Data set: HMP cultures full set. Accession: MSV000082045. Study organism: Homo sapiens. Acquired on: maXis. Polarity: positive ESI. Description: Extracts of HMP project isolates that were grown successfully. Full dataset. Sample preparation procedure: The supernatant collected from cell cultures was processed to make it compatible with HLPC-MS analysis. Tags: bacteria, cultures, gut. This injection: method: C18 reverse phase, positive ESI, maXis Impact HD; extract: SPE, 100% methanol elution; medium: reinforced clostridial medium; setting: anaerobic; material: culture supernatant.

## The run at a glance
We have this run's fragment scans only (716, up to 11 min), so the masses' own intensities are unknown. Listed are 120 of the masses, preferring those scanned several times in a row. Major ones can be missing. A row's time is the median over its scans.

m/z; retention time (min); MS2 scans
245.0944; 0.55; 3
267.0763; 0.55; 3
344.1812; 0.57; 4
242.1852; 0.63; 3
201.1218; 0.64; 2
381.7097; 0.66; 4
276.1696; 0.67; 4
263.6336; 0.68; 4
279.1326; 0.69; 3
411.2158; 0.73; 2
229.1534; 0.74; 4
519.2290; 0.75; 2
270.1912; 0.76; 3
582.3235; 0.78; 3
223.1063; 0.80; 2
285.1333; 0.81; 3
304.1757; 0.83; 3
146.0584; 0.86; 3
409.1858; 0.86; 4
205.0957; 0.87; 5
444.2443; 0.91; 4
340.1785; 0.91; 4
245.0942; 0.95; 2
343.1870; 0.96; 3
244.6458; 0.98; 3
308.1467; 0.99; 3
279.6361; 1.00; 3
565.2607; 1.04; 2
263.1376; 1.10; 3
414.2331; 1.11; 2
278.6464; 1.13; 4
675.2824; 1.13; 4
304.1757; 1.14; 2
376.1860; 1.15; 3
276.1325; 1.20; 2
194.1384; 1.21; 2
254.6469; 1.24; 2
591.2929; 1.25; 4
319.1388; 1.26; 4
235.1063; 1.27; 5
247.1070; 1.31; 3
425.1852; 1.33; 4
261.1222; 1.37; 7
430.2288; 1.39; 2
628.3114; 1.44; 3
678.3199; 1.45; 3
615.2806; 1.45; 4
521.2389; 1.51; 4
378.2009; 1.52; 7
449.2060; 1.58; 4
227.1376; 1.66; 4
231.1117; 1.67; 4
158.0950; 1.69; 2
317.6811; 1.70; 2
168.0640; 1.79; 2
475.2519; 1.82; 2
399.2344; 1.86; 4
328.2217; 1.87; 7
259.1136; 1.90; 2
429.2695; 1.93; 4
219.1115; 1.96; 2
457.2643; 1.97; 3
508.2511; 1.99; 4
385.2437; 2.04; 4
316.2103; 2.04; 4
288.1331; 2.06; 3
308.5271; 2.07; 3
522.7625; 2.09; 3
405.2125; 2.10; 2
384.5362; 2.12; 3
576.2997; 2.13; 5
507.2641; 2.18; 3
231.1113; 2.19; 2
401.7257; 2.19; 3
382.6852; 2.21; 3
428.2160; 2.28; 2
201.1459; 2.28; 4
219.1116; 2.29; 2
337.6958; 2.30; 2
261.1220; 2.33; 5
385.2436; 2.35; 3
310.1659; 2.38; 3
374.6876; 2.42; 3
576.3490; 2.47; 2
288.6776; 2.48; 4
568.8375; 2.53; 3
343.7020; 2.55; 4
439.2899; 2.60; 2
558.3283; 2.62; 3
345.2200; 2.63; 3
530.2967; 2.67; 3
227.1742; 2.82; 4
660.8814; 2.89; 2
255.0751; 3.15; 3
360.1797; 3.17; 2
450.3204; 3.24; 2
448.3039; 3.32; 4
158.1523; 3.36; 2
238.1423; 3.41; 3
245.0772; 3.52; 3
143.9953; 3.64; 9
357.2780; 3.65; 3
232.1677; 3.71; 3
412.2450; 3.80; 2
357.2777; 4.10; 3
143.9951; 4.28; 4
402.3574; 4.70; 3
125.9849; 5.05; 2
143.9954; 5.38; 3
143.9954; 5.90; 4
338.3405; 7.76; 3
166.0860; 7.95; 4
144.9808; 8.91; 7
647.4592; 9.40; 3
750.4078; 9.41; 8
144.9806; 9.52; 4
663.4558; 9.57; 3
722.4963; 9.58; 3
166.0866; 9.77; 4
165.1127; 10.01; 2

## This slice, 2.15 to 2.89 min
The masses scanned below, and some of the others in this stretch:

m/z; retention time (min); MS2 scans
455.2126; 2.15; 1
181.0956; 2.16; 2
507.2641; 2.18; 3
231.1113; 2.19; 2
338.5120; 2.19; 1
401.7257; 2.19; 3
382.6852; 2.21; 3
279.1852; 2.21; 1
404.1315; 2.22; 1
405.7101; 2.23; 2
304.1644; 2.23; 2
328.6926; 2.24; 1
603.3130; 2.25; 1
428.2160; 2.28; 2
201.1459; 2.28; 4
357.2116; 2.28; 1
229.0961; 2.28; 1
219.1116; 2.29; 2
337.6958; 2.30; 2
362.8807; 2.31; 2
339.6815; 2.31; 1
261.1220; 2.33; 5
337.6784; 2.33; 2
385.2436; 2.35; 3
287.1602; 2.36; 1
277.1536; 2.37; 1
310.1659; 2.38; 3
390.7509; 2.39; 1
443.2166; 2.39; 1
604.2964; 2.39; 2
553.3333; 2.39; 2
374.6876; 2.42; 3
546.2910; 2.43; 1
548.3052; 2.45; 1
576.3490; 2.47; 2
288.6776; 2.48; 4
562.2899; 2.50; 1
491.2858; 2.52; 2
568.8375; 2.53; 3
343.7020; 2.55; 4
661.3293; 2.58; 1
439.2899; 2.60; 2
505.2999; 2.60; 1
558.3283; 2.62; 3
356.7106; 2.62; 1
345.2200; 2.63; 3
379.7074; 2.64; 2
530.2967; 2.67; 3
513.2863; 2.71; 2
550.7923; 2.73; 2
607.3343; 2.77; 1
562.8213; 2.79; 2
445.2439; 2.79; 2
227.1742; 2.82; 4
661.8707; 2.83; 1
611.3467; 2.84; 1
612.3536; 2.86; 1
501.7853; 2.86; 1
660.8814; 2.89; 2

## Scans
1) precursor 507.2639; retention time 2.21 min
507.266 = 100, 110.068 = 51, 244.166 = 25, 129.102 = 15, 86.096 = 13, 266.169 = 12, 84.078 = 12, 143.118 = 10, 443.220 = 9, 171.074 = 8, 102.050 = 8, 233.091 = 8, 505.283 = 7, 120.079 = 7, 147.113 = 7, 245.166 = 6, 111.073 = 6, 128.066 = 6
Low-mass fragments fit 143.118 C7H15N2O+, 86.096 C5H12N+. Possible markers: 86.096 (leucine or isoleucine immonium).

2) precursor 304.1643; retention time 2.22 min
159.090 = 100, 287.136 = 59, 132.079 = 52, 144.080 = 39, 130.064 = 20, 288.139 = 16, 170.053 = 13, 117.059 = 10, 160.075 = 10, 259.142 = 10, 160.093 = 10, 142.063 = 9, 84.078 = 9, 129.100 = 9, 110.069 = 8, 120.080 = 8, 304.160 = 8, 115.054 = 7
Tentatively tryptophylvaline, CC(C)C(NC(=O)C(N)Cc1c[nH]c2ccccc12)C(=O)O or a related isomer (C16H21N3O3, [M+H]+). (p = 0.53). Class: Carboxylic acids and derivatives.
Peak assignments:
- 259.142 C15H19N2O2+ (CH3NO lost)
- 160.075 C10H10NO+ (C6H12N2O2 lost)
- 159.090 C10H11N2+ (C6H11NO3 lost)
- 144.080 C10H10N+ (C6H12N2O3 lost)
- 130.064 C9H8N+ (C7H14N2O3 lost)
- 120.080 C8H10N+ (C8H12N2O3 lost)
- 115.054 C9H7+ (C7H15N3O3 lost)

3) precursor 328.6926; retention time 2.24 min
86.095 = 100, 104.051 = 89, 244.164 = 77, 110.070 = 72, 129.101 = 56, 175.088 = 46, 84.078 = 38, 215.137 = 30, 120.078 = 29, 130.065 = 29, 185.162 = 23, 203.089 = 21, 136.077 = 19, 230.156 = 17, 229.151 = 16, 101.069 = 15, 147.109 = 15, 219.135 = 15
Low-mass fragments fit 101.069 C4H9N2O+, 86.095 C5H12N+. Possible markers: 86.095 (leucine or isoleucine immonium).

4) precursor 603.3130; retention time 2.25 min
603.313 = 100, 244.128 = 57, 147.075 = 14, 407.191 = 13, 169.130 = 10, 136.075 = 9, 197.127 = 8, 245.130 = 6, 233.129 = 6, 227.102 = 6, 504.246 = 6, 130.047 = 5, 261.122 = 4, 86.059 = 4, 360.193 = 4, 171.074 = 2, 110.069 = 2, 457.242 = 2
[M+H]+ of C29H42N6O8; probably CC(C)C(N)C(=O)N1CCCC1C(=O)NC(Cc1ccc(O)cc1)C(=O)N1CCCC1C(=O)NC(CCC(N)=O)C(=O)O or a near isomer. (p = 0.75).
Peak assignments:
- 603.313 C29H43N6O8+ precursor
- 504.246 C24H34N5O7+ (C5H9NO lost)
- 407.191 C19H27N4O6+ (C10H16N2O2 lost)
- 261.122 C14H17N2O3+
- 244.128 C10H18N3O4+
- 233.129 C13H17N2O2+
- 197.127 C10H17N2O2+
- 147.075 C5H11N2O3+
- 136.075 C8H10NO+

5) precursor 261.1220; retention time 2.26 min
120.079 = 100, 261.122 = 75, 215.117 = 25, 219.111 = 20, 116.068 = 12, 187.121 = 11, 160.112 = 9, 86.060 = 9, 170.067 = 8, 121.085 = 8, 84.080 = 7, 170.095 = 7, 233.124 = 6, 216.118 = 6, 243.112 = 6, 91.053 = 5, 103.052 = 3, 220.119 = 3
Ion formula C14H17N2O3+; adduct and structure open.

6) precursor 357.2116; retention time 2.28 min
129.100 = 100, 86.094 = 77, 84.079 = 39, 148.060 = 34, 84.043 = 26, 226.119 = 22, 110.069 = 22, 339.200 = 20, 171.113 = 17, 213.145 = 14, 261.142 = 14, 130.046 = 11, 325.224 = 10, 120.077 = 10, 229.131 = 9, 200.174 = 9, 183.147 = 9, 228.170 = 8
Tentative composition C16H29N4O5+. A better scan would help confirm this.

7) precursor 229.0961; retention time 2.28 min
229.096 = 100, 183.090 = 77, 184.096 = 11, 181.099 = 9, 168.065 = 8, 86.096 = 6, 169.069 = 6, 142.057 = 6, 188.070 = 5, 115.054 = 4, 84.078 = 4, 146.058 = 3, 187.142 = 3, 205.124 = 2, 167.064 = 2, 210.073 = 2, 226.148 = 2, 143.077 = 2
Ion formula C13H13N2O2+; adduct and structure open. A better scan would help confirm this.

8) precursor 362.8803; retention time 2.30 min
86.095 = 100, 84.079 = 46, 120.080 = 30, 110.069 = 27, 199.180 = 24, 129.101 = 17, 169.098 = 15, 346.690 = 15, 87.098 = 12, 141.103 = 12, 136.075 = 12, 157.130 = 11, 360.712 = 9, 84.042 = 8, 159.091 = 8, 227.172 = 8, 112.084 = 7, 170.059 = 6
Low-mass fragments fit 141.103 C7H13N2O+, 86.095 C5H12N+, 84.079 C5H10N+. Possible markers: 86.095 (leucine or isoleucine immonium), 84.079 (lysine or pipecolate immonium).

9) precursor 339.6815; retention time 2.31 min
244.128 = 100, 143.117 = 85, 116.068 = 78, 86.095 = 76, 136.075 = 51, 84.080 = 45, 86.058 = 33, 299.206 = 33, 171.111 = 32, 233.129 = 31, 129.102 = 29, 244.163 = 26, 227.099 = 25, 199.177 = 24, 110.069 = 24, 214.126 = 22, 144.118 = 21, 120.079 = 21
Low-mass fragments fit 86.095 C5H12N+, 84.080 C5H10N+. Possible markers: 86.095 (leucine or isoleucine immonium), 84.080 (lysine or pipecolate immonium).

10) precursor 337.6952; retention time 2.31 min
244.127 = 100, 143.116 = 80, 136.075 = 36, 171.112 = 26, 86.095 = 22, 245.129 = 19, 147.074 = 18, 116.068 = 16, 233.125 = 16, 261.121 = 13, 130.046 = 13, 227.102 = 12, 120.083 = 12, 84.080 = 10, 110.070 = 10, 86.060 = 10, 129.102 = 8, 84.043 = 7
Low-mass fragments fit 86.060 C4H8NO+, 84.080 C5H10N+.

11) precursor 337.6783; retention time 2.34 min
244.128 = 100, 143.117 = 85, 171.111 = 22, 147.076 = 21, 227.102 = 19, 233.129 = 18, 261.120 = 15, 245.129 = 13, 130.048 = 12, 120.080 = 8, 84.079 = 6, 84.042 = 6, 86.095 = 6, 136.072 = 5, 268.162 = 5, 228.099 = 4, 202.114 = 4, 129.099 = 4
Low-mass fragments fit 120.080 C8H10N+, 86.095 C5H12N+.

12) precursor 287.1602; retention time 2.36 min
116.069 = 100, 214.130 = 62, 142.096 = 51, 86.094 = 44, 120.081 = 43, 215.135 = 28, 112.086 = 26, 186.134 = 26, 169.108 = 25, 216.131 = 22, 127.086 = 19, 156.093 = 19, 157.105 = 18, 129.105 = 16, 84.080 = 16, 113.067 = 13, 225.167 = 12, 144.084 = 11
Neutral losses: C8H13NO5 to 84.080. Low-mass fragments fit 120.081 C8H10N+, 116.069 C5H10NO2+, 84.080 C5H10N+. Possible markers: 120.081 (phenylalanine immonium), 84.080 (lysine or pipecolate immonium).

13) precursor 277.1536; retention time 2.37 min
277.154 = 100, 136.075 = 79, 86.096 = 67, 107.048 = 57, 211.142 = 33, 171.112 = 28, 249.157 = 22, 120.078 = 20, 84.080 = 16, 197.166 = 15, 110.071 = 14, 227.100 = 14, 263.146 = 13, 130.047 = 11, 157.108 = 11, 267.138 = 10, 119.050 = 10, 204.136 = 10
Tentatively Cyclo(Tyr-Leu), CC(C)CC1NC(=O)C(Cc2ccc(O)cc2)NC1=O or a related isomer (C15H20N2O3, [M+H]+). (p = 0.62).
Peak assignments:
- 277.154 C15H21N2O3+ precursor
- 249.157 C14H21N2O2+ (CO lost)
- 211.142 C11H19N2O2+ (C4H2O lost)
- 204.136 C13H18NO+ (C2H3NO2 lost)
- 171.112 C8H15N2O2+ (C7H6O lost)
- 136.075 C8H10NO+ (C7H11NO2 lost)
- 119.050 C8H7O+ (C7H14N2O2 lost)
- 107.048 C7H7O+ (C8H14N2O2 lost)
- 86.096 C5H12N+ (C10H9NO3 lost)
- 84.080 C5H10N+ (C10H11NO3 lost)
Candidates for C15H20N2O3 [M+H]+, with the chance of each:
- Cyclo(Tyr-Leu), CC(C)CC1NC(=O)C(Cc2ccc(O)cc2)NC1=O (0.40)
- CCC(C)C1NC(=O)C(Cc2ccc(O)cc2)NC1=O (0.11)
- something else (0.49)

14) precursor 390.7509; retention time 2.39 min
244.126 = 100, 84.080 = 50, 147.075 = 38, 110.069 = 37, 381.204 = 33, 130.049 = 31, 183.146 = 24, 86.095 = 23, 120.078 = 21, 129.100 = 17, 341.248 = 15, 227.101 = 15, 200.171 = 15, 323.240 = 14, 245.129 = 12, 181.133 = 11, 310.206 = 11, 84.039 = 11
Low-mass fragments fit 130.049 C5H8NO3+, 86.095 C5H12N+, 84.080 C5H10N+. Possible markers: 86.095 (leucine or isoleucine immonium), 84.080 (lysine or pipecolate immonium).

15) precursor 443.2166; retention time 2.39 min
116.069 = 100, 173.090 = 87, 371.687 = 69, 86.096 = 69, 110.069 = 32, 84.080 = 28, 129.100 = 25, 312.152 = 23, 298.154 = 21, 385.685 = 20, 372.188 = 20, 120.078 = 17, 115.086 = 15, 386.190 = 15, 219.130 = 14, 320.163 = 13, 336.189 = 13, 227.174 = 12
Low-mass fragments fit 115.086 C5H11N2O+, 86.096 C5H12N+, 84.080 C5H10N+. Possible markers: 86.096 (leucine or isoleucine immonium), 84.080 (lysine or pipecolate immonium).

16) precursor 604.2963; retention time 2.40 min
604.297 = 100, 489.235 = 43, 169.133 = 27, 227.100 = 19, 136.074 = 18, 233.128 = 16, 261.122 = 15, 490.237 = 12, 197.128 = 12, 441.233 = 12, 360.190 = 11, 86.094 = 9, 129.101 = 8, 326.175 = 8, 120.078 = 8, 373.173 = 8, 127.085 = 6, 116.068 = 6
Tentatively beta-casochemotide-1, CC(C)C(NC(=O)C1CCCN1C(=O)C(N)Cc1ccc(O)cc1)C(=O)NC(CCC(=O)O)C(=O)N1CCCC1C(=O)O or a related isomer (C29H41N5O9, [M+H]+). (p = 0.52). Class: Polypeptides.
Peak assignments:
- 604.297 C29H42N5O9+ precursor
- 489.235 C24H33N4O7+ (C5H9NO2 lost)
- 441.233 C20H33N4O7+ (C9H9NO2 lost)
- 360.190 C19H26N3O4+
- 326.175 C20H24NO3+
- 261.122 C14H17N2O3+
- 233.128 C13H17N2O2+
- 197.128 C10H17N2O2+
- 169.133 C9H17N2O+
- 129.101 C6H13N2O+
- 127.085 C6H11N2O+

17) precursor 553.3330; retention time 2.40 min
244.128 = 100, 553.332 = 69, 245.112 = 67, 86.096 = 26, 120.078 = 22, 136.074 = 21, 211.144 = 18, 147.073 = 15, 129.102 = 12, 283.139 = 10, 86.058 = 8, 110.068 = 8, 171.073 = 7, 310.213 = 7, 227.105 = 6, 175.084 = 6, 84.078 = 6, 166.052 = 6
Tentatively CC(C)CC(N)C(=O)N1CCCC1C(=O)NC(C(=O)N1CCCC1C(=O)NC(CCC(N)=O)C(=O)O)C(C)C or a related isomer (C26H44N6O7, [M+H]+). (p = 0.54).
Peak assignments:
- 553.332 C26H45N6O7+ precursor
- 310.213 C16H28N3O3+
- 283.139 C12H19N4O4+
- 245.112 C10H17N2O5+
- 244.128 C10H18N3O4+
- 227.105 C15H15O2+
- 211.144 C11H19N2O2+
- 129.102 C6H13N2O+
- 86.096 C5H12N+

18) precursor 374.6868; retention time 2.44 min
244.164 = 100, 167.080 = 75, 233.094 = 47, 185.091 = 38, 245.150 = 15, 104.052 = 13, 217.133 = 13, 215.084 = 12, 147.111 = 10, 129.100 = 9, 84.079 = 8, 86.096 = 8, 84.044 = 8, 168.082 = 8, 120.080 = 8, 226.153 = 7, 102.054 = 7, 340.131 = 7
Low-mass fragments fit 102.054 C4H8NO2+, 86.096 C5H12N+, 84.079 C5H10N+, 84.044 C4H6NO+.

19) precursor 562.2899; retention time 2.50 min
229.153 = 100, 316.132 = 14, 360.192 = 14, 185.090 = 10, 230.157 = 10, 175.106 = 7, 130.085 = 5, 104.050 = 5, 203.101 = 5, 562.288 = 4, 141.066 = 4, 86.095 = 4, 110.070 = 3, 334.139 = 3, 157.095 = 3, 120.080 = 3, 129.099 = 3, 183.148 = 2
C24H44N5O8S+; most likely C24H43N5O8S as [M+H]+. No structure assigned. (p = 0.89).
Peak assignments:
- 562.288 C24H44N5O8S+ precursor
- 316.132 C13H22N3O4S+
- 229.153 C11H21N2O3+
- 203.101 C8H15N2O4+
- 185.090 C6H11N5O2+•
- 175.106 C7H15N2O3+
- 141.066 C6H9N2O2+
- 104.050 C7H6N+
- 86.095 C5H12N+

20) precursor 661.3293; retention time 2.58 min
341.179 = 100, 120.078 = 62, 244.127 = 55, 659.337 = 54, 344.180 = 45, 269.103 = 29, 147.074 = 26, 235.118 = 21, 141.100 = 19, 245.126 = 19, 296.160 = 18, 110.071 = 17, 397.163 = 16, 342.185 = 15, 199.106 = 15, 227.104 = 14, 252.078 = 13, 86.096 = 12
Low-mass fragments fit 86.096 C5H12N+.

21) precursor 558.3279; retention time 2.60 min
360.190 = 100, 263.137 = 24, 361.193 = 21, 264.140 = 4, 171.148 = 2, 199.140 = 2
[M+H]+ of C29H43N5O6; probably CC(C)C(N)C(=O)NC(C(=O)N1CCCC1C(=O)N1CCCC1C(=O)NC(Cc1ccccc1)C(=O)O)C(C)C or a near isomer. (p = 0.78). Class: Polypeptides.
Peak assignments:
- 360.190 C19H26N3O4+ (C10H18N2O2 lost)

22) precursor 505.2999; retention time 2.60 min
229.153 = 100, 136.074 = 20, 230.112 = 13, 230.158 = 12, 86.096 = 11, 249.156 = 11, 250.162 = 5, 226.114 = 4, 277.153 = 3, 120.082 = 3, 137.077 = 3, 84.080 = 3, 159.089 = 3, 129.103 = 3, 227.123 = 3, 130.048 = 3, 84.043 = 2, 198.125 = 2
C26H41N4O6+; most likely C26H40N4O6 as [M+H]+. No structure assigned. (p = 0.86).
Peak assignments:
- 230.112 C9H16N3O4+
- 229.153 C11H21N2O3+
- 86.096 C5H12N+

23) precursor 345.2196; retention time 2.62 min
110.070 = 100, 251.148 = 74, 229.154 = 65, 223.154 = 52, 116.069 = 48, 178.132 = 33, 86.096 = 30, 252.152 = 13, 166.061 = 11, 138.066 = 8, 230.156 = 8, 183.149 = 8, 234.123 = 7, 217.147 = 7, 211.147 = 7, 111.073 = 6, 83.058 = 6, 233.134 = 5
Probably not a sample metabolite as such: magnesium adduct ion, MgC13H34N2O5Na+. (p = 0.51)

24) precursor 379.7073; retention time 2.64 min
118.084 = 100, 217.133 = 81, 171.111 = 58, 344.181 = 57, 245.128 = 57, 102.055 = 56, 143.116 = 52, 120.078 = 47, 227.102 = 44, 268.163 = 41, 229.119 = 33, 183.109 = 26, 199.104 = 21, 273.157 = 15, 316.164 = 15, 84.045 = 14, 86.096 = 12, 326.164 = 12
Low-mass fragments fit 102.055 C4H8NO2+, 86.096 C5H12N+, 84.045 C4H6NO+.

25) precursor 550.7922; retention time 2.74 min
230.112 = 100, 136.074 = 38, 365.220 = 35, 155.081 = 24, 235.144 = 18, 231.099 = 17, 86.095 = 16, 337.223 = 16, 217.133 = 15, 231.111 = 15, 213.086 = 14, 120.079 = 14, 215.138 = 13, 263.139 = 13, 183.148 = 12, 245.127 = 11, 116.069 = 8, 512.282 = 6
Low-mass fragments fit 116.069 C5H10NO2+, 86.095 C5H12N+. Possible markers: 86.095 (leucine or isoleucine immonium).

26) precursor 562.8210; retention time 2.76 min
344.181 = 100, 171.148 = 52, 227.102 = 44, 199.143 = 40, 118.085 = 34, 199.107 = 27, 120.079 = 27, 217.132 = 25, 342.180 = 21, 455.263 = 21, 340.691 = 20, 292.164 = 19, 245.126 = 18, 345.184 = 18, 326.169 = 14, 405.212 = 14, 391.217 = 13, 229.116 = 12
Low-mass fragments fit 118.085 C5H12NO2+.

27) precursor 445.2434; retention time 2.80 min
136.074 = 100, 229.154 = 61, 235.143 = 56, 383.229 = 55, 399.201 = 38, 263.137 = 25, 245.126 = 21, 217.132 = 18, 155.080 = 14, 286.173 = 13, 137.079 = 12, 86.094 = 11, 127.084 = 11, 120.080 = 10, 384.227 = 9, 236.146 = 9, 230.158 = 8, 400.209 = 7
Neutral losses: C2H6O to 399.201.

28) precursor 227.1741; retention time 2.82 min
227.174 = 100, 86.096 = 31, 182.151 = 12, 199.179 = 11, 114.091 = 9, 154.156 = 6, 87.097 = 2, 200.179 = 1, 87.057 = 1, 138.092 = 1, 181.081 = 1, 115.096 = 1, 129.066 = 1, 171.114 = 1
Tentatively Cyclo(L-leucyl-leucyl), CC(C)CC1NC(=O)C(CC(C)C)NC1=O or a related isomer (C12H22N2O2, [M+H]+). (p = 0.50). Class: Carboxylic acids and derivatives.
Peak assignments:
- 227.174 C12H23N2O2+ precursor
- 199.179 C11H23N2O+ (CO lost)
- 114.091 C6H12NO+ (C6H11NO lost)
- 86.096 C5H12N+ (C7H11NO2 lost)

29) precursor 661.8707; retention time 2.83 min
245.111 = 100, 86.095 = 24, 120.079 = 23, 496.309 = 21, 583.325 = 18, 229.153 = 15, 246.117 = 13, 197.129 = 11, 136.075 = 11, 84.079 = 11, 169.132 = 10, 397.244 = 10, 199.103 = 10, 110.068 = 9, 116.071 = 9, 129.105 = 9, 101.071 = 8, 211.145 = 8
Low-mass fragments fit 116.071 C5H10NO2+, 101.071 C4H9N2O+, 86.095 C5H12N+. Possible markers: 86.095 (leucine or isoleucine immonium).

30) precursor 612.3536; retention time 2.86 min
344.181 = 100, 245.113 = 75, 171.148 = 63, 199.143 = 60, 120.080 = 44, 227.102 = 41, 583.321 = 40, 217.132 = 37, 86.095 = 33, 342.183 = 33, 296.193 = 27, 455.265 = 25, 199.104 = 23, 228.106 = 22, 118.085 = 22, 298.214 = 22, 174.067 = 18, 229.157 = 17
Low-mass fragments fit 120.080 C8H10N+, 86.095 C5H12N+. Possible markers: 120.080 (phenylalanine immonium), 86.095 (leucine or isoleucine immonium).

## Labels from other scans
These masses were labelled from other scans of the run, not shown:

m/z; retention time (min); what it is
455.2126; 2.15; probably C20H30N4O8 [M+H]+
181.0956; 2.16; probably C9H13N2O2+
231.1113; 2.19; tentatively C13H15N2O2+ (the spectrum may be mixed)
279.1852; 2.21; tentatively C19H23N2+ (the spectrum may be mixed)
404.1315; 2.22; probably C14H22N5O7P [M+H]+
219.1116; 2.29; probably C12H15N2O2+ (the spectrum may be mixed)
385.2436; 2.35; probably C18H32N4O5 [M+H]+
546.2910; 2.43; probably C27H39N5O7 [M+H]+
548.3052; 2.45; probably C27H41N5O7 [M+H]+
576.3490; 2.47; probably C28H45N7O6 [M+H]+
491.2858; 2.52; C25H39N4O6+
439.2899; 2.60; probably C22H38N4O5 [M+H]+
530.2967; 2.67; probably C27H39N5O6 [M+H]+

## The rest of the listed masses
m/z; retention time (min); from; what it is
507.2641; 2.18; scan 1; no label
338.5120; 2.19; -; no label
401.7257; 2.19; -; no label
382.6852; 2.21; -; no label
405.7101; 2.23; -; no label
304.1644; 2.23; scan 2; tentatively tryptophylvaline or an isomer, C16H21N3O3 [M+H]+
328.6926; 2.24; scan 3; no label
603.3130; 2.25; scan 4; likely CC(C)C(N)C(=O)N1CCCC1C(=O)NC(Cc1ccc(O)cc1)C(=O)N1CCCC1C(=O)NC(CCC(N)=O)C(=O)O or an isomer, C29H42N6O8 [M+H]+
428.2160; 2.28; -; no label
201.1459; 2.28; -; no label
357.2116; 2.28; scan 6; tentatively C16H29N4O5+
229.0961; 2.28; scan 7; probably C13H13N2O2+
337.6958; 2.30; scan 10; no label
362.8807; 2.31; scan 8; no label
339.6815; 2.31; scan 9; no label
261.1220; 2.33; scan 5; probably C14H17N2O3+
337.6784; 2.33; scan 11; no label
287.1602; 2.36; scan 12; no label
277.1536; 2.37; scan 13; tentatively Cyclo(Tyr-Leu) or an isomer, C15H20N2O3 [M+H]+
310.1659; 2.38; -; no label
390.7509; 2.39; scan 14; no label
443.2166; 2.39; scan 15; no label
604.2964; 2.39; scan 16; tentatively beta-casochemotide-1 or an isomer, C29H41N5O9 [M+H]+
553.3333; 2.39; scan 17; tentatively CC(C)CC(N)C(=O)N1CCCC1C(=O)NC(C(=O)N1CCCC1C(=O)NC(CCC(N)=O)C(=O)O)C(C)C or an isomer, C26H44N6O7 [M+H]+
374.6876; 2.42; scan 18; no label
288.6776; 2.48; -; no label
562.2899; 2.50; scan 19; probably C24H43N5O8S [M+H]+
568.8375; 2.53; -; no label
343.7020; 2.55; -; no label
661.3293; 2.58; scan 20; no label
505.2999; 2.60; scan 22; probably C26H40N4O6 [M+H]+
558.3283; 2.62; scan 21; likely CC(C)C(N)C(=O)NC(C(=O)N1CCCC1C(=O)N1CCCC1C(=O)NC(Cc1ccccc1)C(=O)O)C(C)C or an isomer, C29H43N5O6 [M+H]+
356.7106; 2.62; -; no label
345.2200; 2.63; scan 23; probably a magnesium adduct ion
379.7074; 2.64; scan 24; no label
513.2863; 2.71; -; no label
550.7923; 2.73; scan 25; no label
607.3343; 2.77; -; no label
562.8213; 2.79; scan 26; no label
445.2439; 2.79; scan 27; no label
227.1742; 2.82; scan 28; tentatively Cyclo(L-leucyl-leucyl) or an isomer, C12H22N2O2 [M+H]+
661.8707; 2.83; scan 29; no label
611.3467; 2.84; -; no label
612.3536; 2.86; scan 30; no label
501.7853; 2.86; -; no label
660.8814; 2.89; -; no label